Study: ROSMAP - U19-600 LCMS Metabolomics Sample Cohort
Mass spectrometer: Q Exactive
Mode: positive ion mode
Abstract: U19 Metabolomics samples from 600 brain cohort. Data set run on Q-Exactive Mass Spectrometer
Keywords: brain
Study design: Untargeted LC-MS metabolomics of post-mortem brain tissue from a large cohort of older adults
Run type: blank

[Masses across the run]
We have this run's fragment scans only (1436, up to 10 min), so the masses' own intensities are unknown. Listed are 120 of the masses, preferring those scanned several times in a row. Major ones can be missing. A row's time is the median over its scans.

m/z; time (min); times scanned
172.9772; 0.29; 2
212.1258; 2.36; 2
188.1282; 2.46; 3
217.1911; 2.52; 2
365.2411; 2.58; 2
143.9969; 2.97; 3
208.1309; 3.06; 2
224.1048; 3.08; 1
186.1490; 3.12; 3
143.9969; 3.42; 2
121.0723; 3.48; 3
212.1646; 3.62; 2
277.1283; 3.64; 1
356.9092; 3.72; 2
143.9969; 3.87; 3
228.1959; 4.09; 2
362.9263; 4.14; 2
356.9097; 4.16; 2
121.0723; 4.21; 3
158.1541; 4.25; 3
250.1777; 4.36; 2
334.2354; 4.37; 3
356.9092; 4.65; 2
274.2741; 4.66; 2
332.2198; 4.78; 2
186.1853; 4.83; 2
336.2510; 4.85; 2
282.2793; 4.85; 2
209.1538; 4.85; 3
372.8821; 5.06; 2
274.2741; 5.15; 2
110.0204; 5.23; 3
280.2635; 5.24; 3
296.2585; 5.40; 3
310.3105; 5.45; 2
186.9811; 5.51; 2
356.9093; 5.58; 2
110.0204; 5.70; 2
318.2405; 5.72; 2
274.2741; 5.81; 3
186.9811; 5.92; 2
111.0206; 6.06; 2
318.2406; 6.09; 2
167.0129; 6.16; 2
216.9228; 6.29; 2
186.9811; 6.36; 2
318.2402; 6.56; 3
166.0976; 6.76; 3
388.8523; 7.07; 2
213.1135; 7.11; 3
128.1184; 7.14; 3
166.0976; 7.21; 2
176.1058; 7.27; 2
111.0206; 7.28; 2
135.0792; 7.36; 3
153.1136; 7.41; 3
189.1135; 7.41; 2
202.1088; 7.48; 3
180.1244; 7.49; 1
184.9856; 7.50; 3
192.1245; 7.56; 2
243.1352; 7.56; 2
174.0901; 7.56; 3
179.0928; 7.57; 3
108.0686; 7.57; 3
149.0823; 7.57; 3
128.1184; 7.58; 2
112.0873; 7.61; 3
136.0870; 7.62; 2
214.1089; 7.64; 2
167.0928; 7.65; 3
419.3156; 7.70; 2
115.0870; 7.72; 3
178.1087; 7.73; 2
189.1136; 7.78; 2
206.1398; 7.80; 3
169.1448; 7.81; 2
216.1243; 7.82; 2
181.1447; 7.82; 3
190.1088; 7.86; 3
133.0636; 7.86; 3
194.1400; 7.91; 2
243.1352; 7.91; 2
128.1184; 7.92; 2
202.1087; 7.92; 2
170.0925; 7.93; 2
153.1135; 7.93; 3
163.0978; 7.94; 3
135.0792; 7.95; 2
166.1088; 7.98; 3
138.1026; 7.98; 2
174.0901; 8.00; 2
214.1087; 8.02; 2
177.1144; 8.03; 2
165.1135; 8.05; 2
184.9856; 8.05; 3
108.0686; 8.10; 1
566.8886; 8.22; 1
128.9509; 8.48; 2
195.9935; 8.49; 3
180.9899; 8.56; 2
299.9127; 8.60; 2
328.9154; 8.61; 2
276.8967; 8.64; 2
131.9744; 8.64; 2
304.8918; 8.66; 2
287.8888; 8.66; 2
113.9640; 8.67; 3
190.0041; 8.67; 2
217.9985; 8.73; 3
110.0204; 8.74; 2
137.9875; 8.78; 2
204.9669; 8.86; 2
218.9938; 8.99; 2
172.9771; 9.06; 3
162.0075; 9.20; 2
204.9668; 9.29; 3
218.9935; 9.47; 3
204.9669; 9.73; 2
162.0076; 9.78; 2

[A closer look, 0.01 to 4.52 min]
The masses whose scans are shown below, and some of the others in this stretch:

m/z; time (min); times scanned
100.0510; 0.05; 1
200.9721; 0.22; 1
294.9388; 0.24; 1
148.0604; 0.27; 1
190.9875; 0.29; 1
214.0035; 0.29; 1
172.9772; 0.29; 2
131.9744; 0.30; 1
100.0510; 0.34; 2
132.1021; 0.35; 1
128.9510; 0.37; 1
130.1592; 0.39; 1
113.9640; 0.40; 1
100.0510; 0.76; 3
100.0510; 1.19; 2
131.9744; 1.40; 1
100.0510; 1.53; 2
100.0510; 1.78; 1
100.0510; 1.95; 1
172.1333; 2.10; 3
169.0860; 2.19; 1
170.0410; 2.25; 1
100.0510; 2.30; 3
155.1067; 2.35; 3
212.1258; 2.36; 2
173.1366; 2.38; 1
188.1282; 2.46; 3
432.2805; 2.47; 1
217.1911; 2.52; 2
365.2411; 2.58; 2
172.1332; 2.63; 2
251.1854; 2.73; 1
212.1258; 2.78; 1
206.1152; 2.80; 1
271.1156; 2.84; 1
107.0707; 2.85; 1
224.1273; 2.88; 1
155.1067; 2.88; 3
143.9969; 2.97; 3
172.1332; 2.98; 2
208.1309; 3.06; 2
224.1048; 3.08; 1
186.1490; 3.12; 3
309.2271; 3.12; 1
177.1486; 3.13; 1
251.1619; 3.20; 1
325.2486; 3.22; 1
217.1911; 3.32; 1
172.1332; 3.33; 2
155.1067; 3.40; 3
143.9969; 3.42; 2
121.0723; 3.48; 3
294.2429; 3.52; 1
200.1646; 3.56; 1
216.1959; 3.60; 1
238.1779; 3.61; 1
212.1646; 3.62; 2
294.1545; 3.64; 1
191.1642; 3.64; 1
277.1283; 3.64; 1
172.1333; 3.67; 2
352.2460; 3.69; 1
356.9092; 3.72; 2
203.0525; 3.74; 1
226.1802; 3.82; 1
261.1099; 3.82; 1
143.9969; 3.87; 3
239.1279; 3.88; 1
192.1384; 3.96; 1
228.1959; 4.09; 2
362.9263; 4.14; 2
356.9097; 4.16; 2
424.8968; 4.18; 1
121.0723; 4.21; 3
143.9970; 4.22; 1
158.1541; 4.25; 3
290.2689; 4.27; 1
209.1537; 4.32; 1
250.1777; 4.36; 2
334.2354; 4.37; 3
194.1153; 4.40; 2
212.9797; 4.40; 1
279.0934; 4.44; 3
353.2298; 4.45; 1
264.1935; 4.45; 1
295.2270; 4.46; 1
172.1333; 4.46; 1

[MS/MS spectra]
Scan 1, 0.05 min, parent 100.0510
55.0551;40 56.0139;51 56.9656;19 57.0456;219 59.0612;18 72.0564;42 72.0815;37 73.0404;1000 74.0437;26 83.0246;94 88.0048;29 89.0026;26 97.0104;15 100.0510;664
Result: C3H6N3O+; most likely C3H5N3O as [M+H]+. No structure assigned. Estimated probability 0.96.
Annotated peaks:
  100.0510: C3H6N3O+ (precursor)
  83.0246: C3H3N2O+ loss of NH3
  73.0404: C2H5N2O+ loss of HCN
  57.0456: C2H5N2+ loss of HNCO
  56.0139: C2H2NO+ loss of CH4N2
Candidates for C3H5N3O [M+H]+, with the chance of each:
  cyanomethylurea, N#CCNC(N)=O: 0.16
  5-amino-1H-imidazol-4-ol, Nc1[nH]cnc1O: 0.07
  N=C1OC(=N)C1N (in silico): 0.06
  4-amino-1,3-dihydroimidazol-2-one, Nc1c[nH]c(=O)[nH]1: 0.05
  2,5-dihydro-1H-1,3,5-triazin-6-one, O=C1NC=NCN1: 0.05
  something else: 0.61

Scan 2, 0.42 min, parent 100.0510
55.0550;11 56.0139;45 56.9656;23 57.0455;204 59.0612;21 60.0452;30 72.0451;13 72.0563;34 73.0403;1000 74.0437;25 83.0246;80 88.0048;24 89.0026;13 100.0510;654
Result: C3H6N3O+; most likely C3H5N3O as [M+H]+. No structure assigned. Estimated probability 0.96.
Annotated peaks:
  100.0510: C3H6N3O+ (precursor)
  83.0246: C3H3N2O+ loss of NH3
  73.0403: C2H5N2O+ loss of HCN
  57.0455: C2H5N2+ loss of HNCO
  56.0139: C2H2NO+ loss of CH4N2
Candidates for C3H5N3O [M+H]+, with the chance of each:
  cyanomethylurea, N#CCNC(N)=O: 0.16
  5-amino-1H-imidazol-4-ol, Nc1[nH]cnc1O: 0.07
  N=C1OC(=N)C1N (in silico): 0.06
  4-amino-1,3-dihydroimidazol-2-one, Nc1c[nH]c(=O)[nH]1: 0.05
  2,5-dihydro-1H-1,3,5-triazin-6-one, O=C1NC=NCN1: 0.05
  something else: 0.61

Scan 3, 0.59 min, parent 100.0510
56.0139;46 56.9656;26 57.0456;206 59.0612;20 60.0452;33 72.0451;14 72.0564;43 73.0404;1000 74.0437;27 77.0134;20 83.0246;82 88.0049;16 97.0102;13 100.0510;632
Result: C3H6N3O+; most likely C3H5N3O as [M+H]+. No structure assigned. Estimated probability 0.96.
Annotated peaks:
  100.0510: C3H6N3O+ (precursor)
  83.0246: C3H3N2O+ loss of NH3
  73.0404: C2H5N2O+ loss of HCN
  57.0456: C2H5N2+ loss of HNCO
  56.0139: C2H2NO+ loss of CH4N2
Candidates for C3H5N3O [M+H]+, with the chance of each:
  cyanomethylurea, N#CCNC(N)=O: 0.16
  5-amino-1H-imidazol-4-ol, Nc1[nH]cnc1O: 0.07
  N=C1OC(=N)C1N (in silico): 0.06
  4-amino-1,3-dihydroimidazol-2-one, Nc1c[nH]c(=O)[nH]1: 0.05
  2,5-dihydro-1H-1,3,5-triazin-6-one, O=C1NC=NCN1: 0.05
  something else: 0.61

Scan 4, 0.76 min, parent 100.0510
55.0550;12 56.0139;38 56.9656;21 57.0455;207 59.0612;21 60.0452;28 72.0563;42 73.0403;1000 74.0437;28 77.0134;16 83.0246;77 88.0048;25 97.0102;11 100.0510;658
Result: C3H6N3O+; most likely C3H5N3O as [M+H]+. No structure assigned. Estimated probability 0.96.
Annotated peaks:
  100.0510: C3H6N3O+ (precursor)
  83.0246: C3H3N2O+ loss of NH3
  73.0403: C2H5N2O+ loss of HCN
  57.0455: C2H5N2+ loss of HNCO
Candidates for C3H5N3O [M+H]+, with the chance of each:
  cyanomethylurea, N#CCNC(N)=O: 0.16
  5-amino-1H-imidazol-4-ol, Nc1[nH]cnc1O: 0.07
  N=C1OC(=N)C1N (in silico): 0.06
  4-amino-1,3-dihydroimidazol-2-one, Nc1c[nH]c(=O)[nH]1: 0.05
  2,5-dihydro-1H-1,3,5-triazin-6-one, O=C1NC=NCN1: 0.05
  something else: 0.61

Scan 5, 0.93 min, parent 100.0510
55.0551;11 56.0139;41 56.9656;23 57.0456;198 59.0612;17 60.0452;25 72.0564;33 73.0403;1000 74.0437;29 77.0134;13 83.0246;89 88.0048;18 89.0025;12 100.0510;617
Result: C3H6N3O+; most likely C3H5N3O as [M+H]+. No structure assigned. Estimated probability 0.96.
Annotated peaks:
  100.0510: C3H6N3O+ (precursor)
  83.0246: C3H3N2O+ loss of NH3
  73.0403: C2H5N2O+ loss of HCN
  57.0456: C2H5N2+ loss of HNCO
  56.0139: C2H2NO+ loss of CH4N2
Candidates for C3H5N3O [M+H]+, with the chance of each:
  cyanomethylurea, N#CCNC(N)=O: 0.16
  5-amino-1H-imidazol-4-ol, Nc1[nH]cnc1O: 0.07
  N=C1OC(=N)C1N (in silico): 0.06
  4-amino-1,3-dihydroimidazol-2-one, Nc1c[nH]c(=O)[nH]1: 0.05
  2,5-dihydro-1H-1,3,5-triazin-6-one, O=C1NC=NCN1: 0.05
  something else: 0.61

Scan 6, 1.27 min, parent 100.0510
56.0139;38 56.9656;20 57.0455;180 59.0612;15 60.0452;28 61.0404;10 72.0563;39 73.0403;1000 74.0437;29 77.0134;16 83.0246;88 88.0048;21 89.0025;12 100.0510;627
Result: C3H6N3O+; most likely C3H5N3O as [M+H]+. No structure assigned. Estimated probability 0.96.
Annotated peaks:
  100.0510: C3H6N3O+ (precursor)
  83.0246: C3H3N2O+ loss of NH3
  73.0403: C2H5N2O+ loss of HCN
  57.0455: C2H5N2+ loss of HNCO
Candidates for C3H5N3O [M+H]+, with the chance of each:
  cyanomethylurea, N#CCNC(N)=O: 0.15
  5-amino-1H-imidazol-4-ol, Nc1[nH]cnc1O: 0.07
  N=C1OC(=N)C1N (in silico): 0.06
  4-amino-1,3-dihydroimidazol-2-one, Nc1c[nH]c(=O)[nH]1: 0.05
  2,5-dihydro-1H-1,3,5-triazin-6-one, O=C1NC=NCN1: 0.05
  something else: 0.62

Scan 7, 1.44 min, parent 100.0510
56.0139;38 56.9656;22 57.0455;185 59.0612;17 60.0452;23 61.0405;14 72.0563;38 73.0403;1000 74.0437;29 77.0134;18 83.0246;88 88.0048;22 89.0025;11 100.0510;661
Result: C3H6N3O+; most likely C3H5N3O as [M+H]+. No structure assigned. Estimated probability 0.96.
Annotated peaks:
  100.0510: C3H6N3O+ (precursor)
  83.0246: C3H3N2O+ loss of NH3
  73.0403: C2H5N2O+ loss of HCN
  57.0455: C2H5N2+ loss of HNCO
Candidates for C3H5N3O [M+H]+, with the chance of each:
  cyanomethylurea, N#CCNC(N)=O: 0.15
  5-amino-1H-imidazol-4-ol, Nc1[nH]cnc1O: 0.07
  N=C1OC(=N)C1N (in silico): 0.06
  4-amino-1,3-dihydroimidazol-2-one, Nc1c[nH]c(=O)[nH]1: 0.05
  2,5-dihydro-1H-1,3,5-triazin-6-one, O=C1NC=NCN1: 0.05
  something else: 0.62

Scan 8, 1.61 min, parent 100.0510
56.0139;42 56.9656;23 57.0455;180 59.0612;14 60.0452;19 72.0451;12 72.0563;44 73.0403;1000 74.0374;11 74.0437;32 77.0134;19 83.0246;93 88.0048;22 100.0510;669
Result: C3H6N3O+; most likely C3H5N3O as [M+H]+. No structure assigned. Estimated probability 0.96.
Annotated peaks:
  100.0510: C3H6N3O+ (precursor)
  83.0246: C3H3N2O+ loss of NH3
  73.0403: C2H5N2O+ loss of HCN
  57.0455: C2H5N2+ loss of HNCO
  56.0139: C2H2NO+ loss of CH4N2
Candidates for C3H5N3O [M+H]+, with the chance of each:
  cyanomethylurea, N#CCNC(N)=O: 0.16
  5-amino-1H-imidazol-4-ol, Nc1[nH]cnc1O: 0.07
  N=C1OC(=N)C1N (in silico): 0.06
  4-amino-1,3-dihydroimidazol-2-one, Nc1c[nH]c(=O)[nH]1: 0.05
  2,5-dihydro-1H-1,3,5-triazin-6-one, O=C1NC=NCN1: 0.05
  something else: 0.61

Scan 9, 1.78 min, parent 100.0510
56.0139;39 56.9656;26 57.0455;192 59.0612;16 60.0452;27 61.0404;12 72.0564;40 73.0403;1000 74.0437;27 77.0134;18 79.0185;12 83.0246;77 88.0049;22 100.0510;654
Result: C3H6N3O+; most likely C3H5N3O as [M+H]+. No structure assigned. Estimated probability 0.97.
Annotated peaks:
  100.0510: C3H6N3O+ (precursor)
  83.0246: C3H3N2O+ loss of NH3
  73.0403: C2H5N2O+ loss of HCN
  57.0455: C2H5N2+ loss of HNCO
Candidates for C3H5N3O [M+H]+, with the chance of each:
  cyanomethylurea, N#CCNC(N)=O: 0.16
  5-amino-1H-imidazol-4-ol, Nc1[nH]cnc1O: 0.07
  N=C1OC(=N)C1N (in silico): 0.06
  4-amino-1,3-dihydroimidazol-2-one, Nc1c[nH]c(=O)[nH]1: 0.05
  2,5-dihydro-1H-1,3,5-triazin-6-one, O=C1NC=NCN1: 0.05
  something else: 0.61

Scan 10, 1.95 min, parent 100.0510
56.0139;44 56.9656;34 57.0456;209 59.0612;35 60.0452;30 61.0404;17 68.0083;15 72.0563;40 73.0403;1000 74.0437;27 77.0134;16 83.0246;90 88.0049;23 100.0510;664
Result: C3H6N3O+; most likely C3H5N3O as [M+H]+. No structure assigned. Estimated probability 0.96.
Annotated peaks:
  100.0510: C3H6N3O+ (precursor)
  83.0246: C3H3N2O+ loss of NH3
  73.0403: C2H5N2O+ loss of HCN
  57.0456: C2H5N2+ loss of HNCO
  56.0139: C2H2NO+ loss of CH4N2
Candidates for C3H5N3O [M+H]+, with the chance of each:
  cyanomethylurea, N#CCNC(N)=O: 0.16
  5-amino-1H-imidazol-4-ol, Nc1[nH]cnc1O: 0.07
  N=C1OC(=N)C1N (in silico): 0.06
  4-amino-1,3-dihydroimidazol-2-one, Nc1c[nH]c(=O)[nH]1: 0.05
  2,5-dihydro-1H-1,3,5-triazin-6-one, O=C1NC=NCN1: 0.05
  something else: 0.61

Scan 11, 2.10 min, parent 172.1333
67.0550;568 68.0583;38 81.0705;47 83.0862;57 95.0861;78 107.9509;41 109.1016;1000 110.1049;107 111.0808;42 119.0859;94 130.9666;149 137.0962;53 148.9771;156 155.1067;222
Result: C9H18NO2+; most likely C9H14O2 as [M+NH4]+. No structure assigned. Estimated probability 0.94.
Annotated peaks:
  155.1067: C9H15O2+ loss of NH3
  137.0962: C9H13O+ loss of H2O + NH3
  119.0859: C9H11+ loss of 2 H2O + NH3
  111.0808: C7H11O+ loss of C2H7NO
  109.1016: C8H13+ loss of CH5NO2
  95.0861: C7H11+ loss of C2H7NO2
  83.0862: C6H11+ loss of C3H7NO2
  81.0705: C6H9+ loss of C3H9NO2
  67.0550: C5H7+

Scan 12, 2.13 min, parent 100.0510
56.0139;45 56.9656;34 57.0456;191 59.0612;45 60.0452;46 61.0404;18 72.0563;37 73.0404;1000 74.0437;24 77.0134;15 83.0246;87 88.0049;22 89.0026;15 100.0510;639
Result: C3H6N3O+; most likely C3H5N3O as [M+H]+. No structure assigned. Estimated probability 0.96.
Annotated peaks:
  100.0510: C3H6N3O+ (precursor)
  83.0246: C3H3N2O+ loss of NH3
  73.0404: C2H5N2O+ loss of HCN
  60.0452: C2H6NO+ loss of CN2
  57.0456: C2H5N2+ loss of HNCO
  56.0139: C2H2NO+ loss of CH4N2
Candidates for C3H5N3O [M+H]+, with the chance of each:
  cyanomethylurea, N#CCNC(N)=O: 0.16
  5-amino-1H-imidazol-4-ol, Nc1[nH]cnc1O: 0.07
  N=C1OC(=N)C1N (in silico): 0.06
  4-amino-1,3-dihydroimidazol-2-one, Nc1c[nH]c(=O)[nH]1: 0.05
  2,5-dihydro-1H-1,3,5-triazin-6-one, O=C1NC=NCN1: 0.05
  something else: 0.61

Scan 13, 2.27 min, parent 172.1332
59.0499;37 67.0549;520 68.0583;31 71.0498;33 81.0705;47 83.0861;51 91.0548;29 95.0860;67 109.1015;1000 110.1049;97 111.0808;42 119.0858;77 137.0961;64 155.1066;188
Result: C9H18NO2+; most likely C9H14O2 as [M+NH4]+. No structure assigned. Estimated probability 0.94.
Annotated peaks:
  155.1066: C9H15O2+ loss of NH3
  137.0961: C9H13O+ loss of H2O + NH3
  119.0858: C9H11+ loss of 2 H2O + NH3
  111.0808: C7H11O+ loss of C2H7NO
  109.1015: C8H13+ loss of CH5NO2
  95.0860: C7H11+ loss of C2H7NO2
  83.0861: C6H11+ loss of C3H7NO2
  81.0705: C6H9+ loss of C3H9NO2
  67.0549: C5H7+

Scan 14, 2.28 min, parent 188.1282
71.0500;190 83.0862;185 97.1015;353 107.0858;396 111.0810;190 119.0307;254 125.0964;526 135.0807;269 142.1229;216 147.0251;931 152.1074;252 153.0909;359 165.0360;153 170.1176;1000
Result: Composition C9H18NO3+; not identified further. Estimated probability 0.95.
Annotated peaks:
  170.1176: C9H16NO2+ loss of H2O
  153.0909: C9H13O2+ loss of H2O + NH3
  152.1074: C9H14NO+ loss of 2 H2O
  142.1229: C8H16NO+ loss of CH2O2
  135.0807: C9H11O+ loss of 2 H2O + NH3
  125.0964: C8H13O+ loss of CH5NO2
  111.0810: C7H11O+ loss of C2H7NO2
  107.0858: C8H11+
  97.1015: C7H13+ loss of C2H5NO3
  83.0862: C6H11+
  71.0500: C4H7O+
Candidates for C9H17NO3 [M+H]+, with the chance of each:
  9-amino-9-oxononanoic acid, NC(=O)CCCCCCCC(=O)O: 0.07
  8-amino-7-oxononanoic acid, CC(N)C(=O)CCCCCC(=O)O: 0.04
  something else: 0.89

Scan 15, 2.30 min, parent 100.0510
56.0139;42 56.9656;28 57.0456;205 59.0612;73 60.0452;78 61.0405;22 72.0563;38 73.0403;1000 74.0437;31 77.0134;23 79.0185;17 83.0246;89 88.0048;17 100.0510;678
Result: C3H6N3O+; most likely C3H5N3O as [M+H]+. No structure assigned. Estimated probability 0.96.
Annotated peaks:
  100.0510: C3H6N3O+ (precursor)
  83.0246: C3H3N2O+ loss of NH3
  73.0403: C2H5N2O+ loss of HCN
  60.0452: C2H6NO+ loss of CN2
  57.0456: C2H5N2+ loss of HNCO
  56.0139: C2H2NO+ loss of CH4N2
Candidates for C3H5N3O [M+H]+, with the chance of each:
  cyanomethylurea, N#CCNC(N)=O: 0.16
  5-amino-1H-imidazol-4-ol, Nc1[nH]cnc1O: 0.07
  N=C1OC(=N)C1N (in silico): 0.06
  4-amino-1,3-dihydroimidazol-2-one, Nc1c[nH]c(=O)[nH]1: 0.05
  2,5-dihydro-1H-1,3,5-triazin-6-one, O=C1NC=NCN1: 0.05
  something else: 0.61

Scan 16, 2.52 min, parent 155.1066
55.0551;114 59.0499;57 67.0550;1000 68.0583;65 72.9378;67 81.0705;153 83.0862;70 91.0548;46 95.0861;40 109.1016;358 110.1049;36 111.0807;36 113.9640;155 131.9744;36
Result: Composition C9H15O2+; not identified further. Estimated probability 1.00.
Annotated peaks:
  109.1016: C8H13+ loss of CH2O2
  91.0548: C7H7+
  83.0862: C6H11+ loss of C3H4O2
  81.0705: C6H9+ loss of C3H6O2
  67.0550: C5H7+ loss of C4H8O2
  59.0499: C3H7O+ loss of C6H8O
  55.0551: C4H7+

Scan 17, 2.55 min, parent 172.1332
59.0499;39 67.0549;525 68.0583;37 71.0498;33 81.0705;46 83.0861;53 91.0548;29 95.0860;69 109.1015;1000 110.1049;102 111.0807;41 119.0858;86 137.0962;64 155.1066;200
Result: Composition C9H18NO2+; not identified further. Estimated probability 1.00.
Annotated peaks:
  155.1066: C9H15O2+ loss of NH3
  137.0962: C9H13O+ loss of H2O + NH3
  119.0858: C9H11+ loss of 2 H2O + NH3
  111.0807: C7H11O+ loss of C2H7NO
  109.1015: C8H13+ loss of CH5NO2
  95.0860: C7H11+ loss of C2H7NO2
  83.0861: C6H11+ loss of C3H7NO2
  81.0705: C6H9+ loss of C3H9NO2
  67.0549: C5H7+

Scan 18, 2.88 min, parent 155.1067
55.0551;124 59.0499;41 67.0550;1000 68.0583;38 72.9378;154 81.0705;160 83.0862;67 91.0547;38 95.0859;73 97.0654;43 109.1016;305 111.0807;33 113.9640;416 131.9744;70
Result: C9H15O2+; most likely C9H14O2 as [M+H]+. No structure assigned. Estimated probability 0.91.
Annotated peaks:
  109.1016: C8H13+ loss of CH2O2
  97.0654: C6H9O+ loss of C3H6O
  95.0859: C7H11+ loss of C2H4O2
  83.0862: C6H11+ loss of C3H4O2
  81.0705: C6H9+ loss of C3H6O2
  67.0550: C5H7+ loss of C4H8O2
  59.0499: C3H7O+ loss of C6H8O
  55.0551: C4H7+

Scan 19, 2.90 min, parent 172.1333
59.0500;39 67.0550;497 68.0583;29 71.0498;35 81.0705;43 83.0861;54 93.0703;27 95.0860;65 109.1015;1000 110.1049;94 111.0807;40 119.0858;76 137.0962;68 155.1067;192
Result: C9H18NO2+; most likely C9H14O2 as [M+NH4]+. No structure assigned. Estimated probability 0.94.
Annotated peaks:
  155.1067: C9H15O2+ loss of NH3
  137.0962: C9H13O+ loss of H2O + NH3
  119.0858: C9H11+ loss of 2 H2O + NH3
  111.0807: C7H11O+ loss of C2H7NO
  109.1015: C8H13+ loss of CH5NO2
  95.0860: C7H11+ loss of C2H7NO2
  83.0861: C6H11+ loss of C3H7NO2
  81.0705: C6H9+ loss of C3H9NO2
  67.0550: C5H7+

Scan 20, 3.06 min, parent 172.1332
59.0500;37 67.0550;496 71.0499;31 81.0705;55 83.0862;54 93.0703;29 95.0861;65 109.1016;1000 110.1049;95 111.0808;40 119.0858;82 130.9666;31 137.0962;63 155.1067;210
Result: C9H18NO2+; most likely C9H14O2 as [M+NH4]+. No structure assigned. Estimated probability 0.94.
Annotated peaks:
  155.1067: C9H15O2+ loss of NH3
  137.0962: C9H13O+ loss of H2O + NH3
  119.0858: C9H11+ loss of 2 H2O + NH3
  111.0808: C7H11O+ loss of C2H7NO
  109.1016: C8H13+ loss of CH5NO2
  95.0861: C7H11+ loss of C2H7NO2
  83.0862: C6H11+ loss of C3H7NO2
  81.0705: C6H9+ loss of C3H9NO2
  67.0550: C5H7+

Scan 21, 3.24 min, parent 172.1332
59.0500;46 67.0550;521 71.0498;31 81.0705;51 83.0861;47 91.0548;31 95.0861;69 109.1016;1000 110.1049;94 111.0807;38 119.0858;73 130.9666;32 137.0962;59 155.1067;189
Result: C9H18NO2+; most likely C9H14O2 as [M+NH4]+. No structure assigned. Estimated probability 0.95.
Annotated peaks:
  155.1067: C9H15O2+ loss of NH3
  137.0962: C9H13O+ loss of H2O + NH3
  119.0858: C9H11+ loss of 2 H2O + NH3
  109.1016: C8H13+ loss of CH5NO2
  95.0861: C7H11+ loss of C2H7NO2
  83.0861: C6H11+ loss of C3H7NO2
  81.0705: C6H9+ loss of C3H9NO2
  67.0550: C5H7+
  59.0500: C3H7O+

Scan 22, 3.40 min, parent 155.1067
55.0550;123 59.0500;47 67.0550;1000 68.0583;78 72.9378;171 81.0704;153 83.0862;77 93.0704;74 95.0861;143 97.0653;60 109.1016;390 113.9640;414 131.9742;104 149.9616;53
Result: Composition C9H15O2+; not identified further. Estimated probability 1.00.
Annotated peaks:
  109.1016: C8H13+ loss of CH2O2
  97.0653: C6H9O+ loss of C3H6O
  95.0861: C7H11+ loss of C2H4O2
  93.0704: C7H9+ loss of C2H6O2
  83.0862: C6H11+ loss of C3H4O2
  81.0704: C6H9+ loss of C3H6O2
  67.0550: C5H7+ loss of C4H8O2
  59.0500: C3H7O+ loss of C6H8O
  55.0550: C4H7+

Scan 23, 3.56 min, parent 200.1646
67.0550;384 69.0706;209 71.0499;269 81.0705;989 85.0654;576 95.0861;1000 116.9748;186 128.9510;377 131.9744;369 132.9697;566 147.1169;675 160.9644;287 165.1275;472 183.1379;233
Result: Composition C11H22NO2+; not identified further. Estimated probability 0.96.
Annotated peaks:
  183.1379: C11H19O2+ loss of NH3
  165.1275: C11H17O+ loss of H2O + NH3
  147.1169: C11H15+ loss of 2 H2O + NH3
  95.0861: C7H11+
  85.0654: C5H9O+
  81.0705: C6H9+
  71.0499: C4H7O+
  69.0706: C5H9+
  67.0550: C5H7+

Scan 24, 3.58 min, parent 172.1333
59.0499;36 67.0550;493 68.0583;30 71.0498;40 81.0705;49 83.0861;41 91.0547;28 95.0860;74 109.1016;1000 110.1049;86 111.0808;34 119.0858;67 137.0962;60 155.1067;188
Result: C9H18NO2+; most likely C9H14O2 as [M+NH4]+. No structure assigned. Estimated probability 0.94.
Annotated peaks:
  155.1067: C9H15O2+ loss of NH3
  137.0962: C9H13O+ loss of H2O + NH3
  119.0858: C9H11+ loss of 2 H2O + NH3
  109.1016: C8H13+ loss of CH5NO2
  95.0860: C7H11+ loss of C2H7NO2
  83.0861: C6H11+ loss of C3H7NO2
  81.0705: C6H9+ loss of C3H9NO2
  71.0498: C4H7O+
  67.0550: C5H7+

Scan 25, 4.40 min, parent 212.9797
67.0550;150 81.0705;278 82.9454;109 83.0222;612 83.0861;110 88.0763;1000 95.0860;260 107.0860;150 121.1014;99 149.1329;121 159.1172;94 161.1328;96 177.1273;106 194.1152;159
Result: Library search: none. No formula scored well.

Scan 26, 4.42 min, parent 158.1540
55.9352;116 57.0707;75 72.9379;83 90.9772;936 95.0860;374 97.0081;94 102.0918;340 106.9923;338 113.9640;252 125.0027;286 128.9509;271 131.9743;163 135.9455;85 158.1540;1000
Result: Composition C9H20NO+; not identified further. A better scan would help confirm this. Much of the strong signal is not assigned to this ion.

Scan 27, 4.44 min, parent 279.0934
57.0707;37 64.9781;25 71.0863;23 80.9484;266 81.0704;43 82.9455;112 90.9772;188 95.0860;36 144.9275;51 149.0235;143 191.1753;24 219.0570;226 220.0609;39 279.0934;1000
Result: Composition C18H16OP+; not identified further.

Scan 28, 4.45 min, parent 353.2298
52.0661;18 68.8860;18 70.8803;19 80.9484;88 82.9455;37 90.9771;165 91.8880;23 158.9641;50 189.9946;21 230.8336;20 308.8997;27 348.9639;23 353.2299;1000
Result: Tentative composition C18H34NaO5+. This ion alone may not settle the call.

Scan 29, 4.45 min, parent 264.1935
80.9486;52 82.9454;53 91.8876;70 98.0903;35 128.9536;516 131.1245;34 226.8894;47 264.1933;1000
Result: Composition C14H27NNaO2+; not identified further. This ion alone may not settle the call.

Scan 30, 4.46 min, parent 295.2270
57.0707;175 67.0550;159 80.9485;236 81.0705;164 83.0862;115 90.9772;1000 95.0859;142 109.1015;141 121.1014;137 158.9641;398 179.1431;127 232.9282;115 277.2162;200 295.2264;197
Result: C18H31O3+; most likely C18H30O3 as [M+H]+. No structure assigned.

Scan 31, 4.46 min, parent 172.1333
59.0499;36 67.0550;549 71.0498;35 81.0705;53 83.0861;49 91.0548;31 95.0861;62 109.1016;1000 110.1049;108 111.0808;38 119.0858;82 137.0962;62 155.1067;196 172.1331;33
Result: C9H18NO2+; most likely C9H14O2 as [M+NH4]+. No structure assigned. Estimated probability 0.94.
Annotated peaks:
  172.1331: C9H18NO2+ (precursor)
  155.1067: C9H15O2+ loss of NH3
  137.0962: C9H13O+ loss of H2O + NH3
  119.0858: C9H11+ loss of 2 H2O + NH3
  109.1016: C8H13+ loss of CH5NO2
  95.0861: C7H11+ loss of C2H7NO2
  83.0861: C6H11+ loss of C3H7NO2
  81.0705: C6H9+ loss of C3H9NO2
  67.0550: C5H7+

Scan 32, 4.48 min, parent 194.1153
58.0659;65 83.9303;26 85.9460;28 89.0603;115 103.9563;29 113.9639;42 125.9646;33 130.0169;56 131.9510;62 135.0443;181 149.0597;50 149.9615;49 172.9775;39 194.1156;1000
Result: Likely inorganic or metal-containing ion. A better scan would help confirm this. Estimated probability 0.75.

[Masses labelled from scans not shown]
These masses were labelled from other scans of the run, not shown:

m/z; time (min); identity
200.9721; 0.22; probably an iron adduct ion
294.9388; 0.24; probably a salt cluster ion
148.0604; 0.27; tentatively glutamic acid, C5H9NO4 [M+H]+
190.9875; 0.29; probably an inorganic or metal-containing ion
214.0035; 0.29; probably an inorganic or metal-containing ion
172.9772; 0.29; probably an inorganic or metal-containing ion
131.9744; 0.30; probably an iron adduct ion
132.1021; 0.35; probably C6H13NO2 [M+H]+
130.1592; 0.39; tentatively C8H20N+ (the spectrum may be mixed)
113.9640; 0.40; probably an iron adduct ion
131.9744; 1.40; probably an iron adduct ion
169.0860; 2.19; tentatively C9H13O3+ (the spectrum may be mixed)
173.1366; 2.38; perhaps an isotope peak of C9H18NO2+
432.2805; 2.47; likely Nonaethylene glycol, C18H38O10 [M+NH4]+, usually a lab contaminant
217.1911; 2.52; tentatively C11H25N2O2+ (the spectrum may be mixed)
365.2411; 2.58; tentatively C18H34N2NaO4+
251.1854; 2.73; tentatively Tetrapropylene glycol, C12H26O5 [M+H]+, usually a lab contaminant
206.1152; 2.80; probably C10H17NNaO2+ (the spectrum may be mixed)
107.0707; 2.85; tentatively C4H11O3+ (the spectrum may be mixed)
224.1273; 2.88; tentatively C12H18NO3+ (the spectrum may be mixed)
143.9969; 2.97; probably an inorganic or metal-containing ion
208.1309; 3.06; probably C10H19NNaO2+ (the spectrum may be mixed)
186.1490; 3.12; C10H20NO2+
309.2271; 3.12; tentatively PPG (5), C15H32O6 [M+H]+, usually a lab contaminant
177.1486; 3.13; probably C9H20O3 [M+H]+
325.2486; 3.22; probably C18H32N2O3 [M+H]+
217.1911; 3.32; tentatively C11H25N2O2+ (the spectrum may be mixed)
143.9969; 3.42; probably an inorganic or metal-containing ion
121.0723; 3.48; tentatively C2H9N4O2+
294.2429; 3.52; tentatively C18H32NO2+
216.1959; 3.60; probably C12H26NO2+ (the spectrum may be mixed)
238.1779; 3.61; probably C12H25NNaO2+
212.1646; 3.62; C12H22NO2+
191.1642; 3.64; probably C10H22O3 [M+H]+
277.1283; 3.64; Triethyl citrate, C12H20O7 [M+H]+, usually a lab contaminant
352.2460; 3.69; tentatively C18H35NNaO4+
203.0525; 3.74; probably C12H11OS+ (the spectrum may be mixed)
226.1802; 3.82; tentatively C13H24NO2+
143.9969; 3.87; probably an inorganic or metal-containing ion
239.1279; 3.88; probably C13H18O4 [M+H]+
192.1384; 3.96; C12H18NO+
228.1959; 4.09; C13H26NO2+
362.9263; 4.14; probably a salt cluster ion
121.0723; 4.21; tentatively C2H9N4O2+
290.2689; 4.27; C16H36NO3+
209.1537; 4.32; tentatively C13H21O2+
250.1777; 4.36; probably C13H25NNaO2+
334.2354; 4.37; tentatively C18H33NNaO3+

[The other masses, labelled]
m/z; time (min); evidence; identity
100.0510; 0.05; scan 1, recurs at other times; probably C3H5N3O [M+H]+ (perhaps background, or a peak's tail)
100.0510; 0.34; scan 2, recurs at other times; probably C3H5N3O [M+H]+ (perhaps background, or a peak's tail)
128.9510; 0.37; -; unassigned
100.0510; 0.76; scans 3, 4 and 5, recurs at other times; probably C3H5N3O [M+H]+ (perhaps background, or a peak's tail)
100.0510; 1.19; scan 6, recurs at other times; probably C3H5N3O [M+H]+ (perhaps background, or a peak's tail)
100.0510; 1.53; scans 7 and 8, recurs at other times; probably C3H5N3O [M+H]+ (perhaps background, or a peak's tail)
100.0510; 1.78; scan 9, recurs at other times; probably C3H5N3O [M+H]+ (perhaps background, or a peak's tail)
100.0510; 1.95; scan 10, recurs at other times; probably C3H5N3O [M+H]+ (perhaps background, or a peak's tail)
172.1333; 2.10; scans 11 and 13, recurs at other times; probably C9H14O2 [M+NH4]+ (perhaps background, or a peak's tail)
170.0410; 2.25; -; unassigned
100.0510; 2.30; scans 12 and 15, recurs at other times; probably C3H5N3O [M+H]+ (perhaps background, or a peak's tail)
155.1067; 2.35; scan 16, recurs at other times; C9H15O2+ (perhaps background, or a peak's tail)
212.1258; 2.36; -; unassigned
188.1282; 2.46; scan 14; C9H18NO3+
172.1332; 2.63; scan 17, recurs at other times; C9H18NO2+ (perhaps background, or a peak's tail)
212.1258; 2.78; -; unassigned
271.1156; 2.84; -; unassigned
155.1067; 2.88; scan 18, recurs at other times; probably C9H14O2 [M+H]+ (perhaps background, or a peak's tail)
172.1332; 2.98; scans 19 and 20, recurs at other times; probably C9H14O2 [M+NH4]+ (perhaps background, or a peak's tail)
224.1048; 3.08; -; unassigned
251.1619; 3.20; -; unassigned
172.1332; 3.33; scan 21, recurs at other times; probably C9H14O2 [M+NH4]+ (perhaps background, or a peak's tail)
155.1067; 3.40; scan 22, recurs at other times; C9H15O2+ (perhaps background, or a peak's tail)
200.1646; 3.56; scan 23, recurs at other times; C11H22NO2+ (perhaps background, or a peak's tail)
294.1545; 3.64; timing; probably [M+NH4]+ of the molecule that gives 277.1283 (Triethyl citrate), usually a lab contaminant
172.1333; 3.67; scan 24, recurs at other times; probably C9H14O2 [M+NH4]+ (perhaps background, or a peak's tail)
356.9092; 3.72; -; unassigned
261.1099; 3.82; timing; probably [M+Na]+ of the molecule that gives 239.1279 (C13H18O4)
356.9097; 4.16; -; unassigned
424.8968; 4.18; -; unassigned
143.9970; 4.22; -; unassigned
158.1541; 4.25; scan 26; probably C9H20NO+ (the spectrum may be mixed)
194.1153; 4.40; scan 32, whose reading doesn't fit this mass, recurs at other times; unassigned (perhaps background, or a peak's tail)
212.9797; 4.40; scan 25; unassigned
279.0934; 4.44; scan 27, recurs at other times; probably C18H16OP+ (perhaps background, or a peak's tail)
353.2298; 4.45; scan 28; tentatively C18H34NaO5+
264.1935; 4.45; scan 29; probably C14H27NNaO2+
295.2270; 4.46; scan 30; probably C18H30O3 [M+H]+
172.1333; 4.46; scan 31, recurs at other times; probably C9H14O2 [M+NH4]+ (perhaps background, or a peak's tail)

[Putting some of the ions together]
- At 3.64 min, 2 masses probably come from one molecule, Triethyl citrate (C12H20O7), usually a lab contaminant: 277.1283 [M+H]+ and 294.1545 [M+NH4]+.
- At 3.88 min, 2 masses probably come from one molecule, C13H18O4: 239.1279 [M+H]+ and 261.1099 [M+Na]+.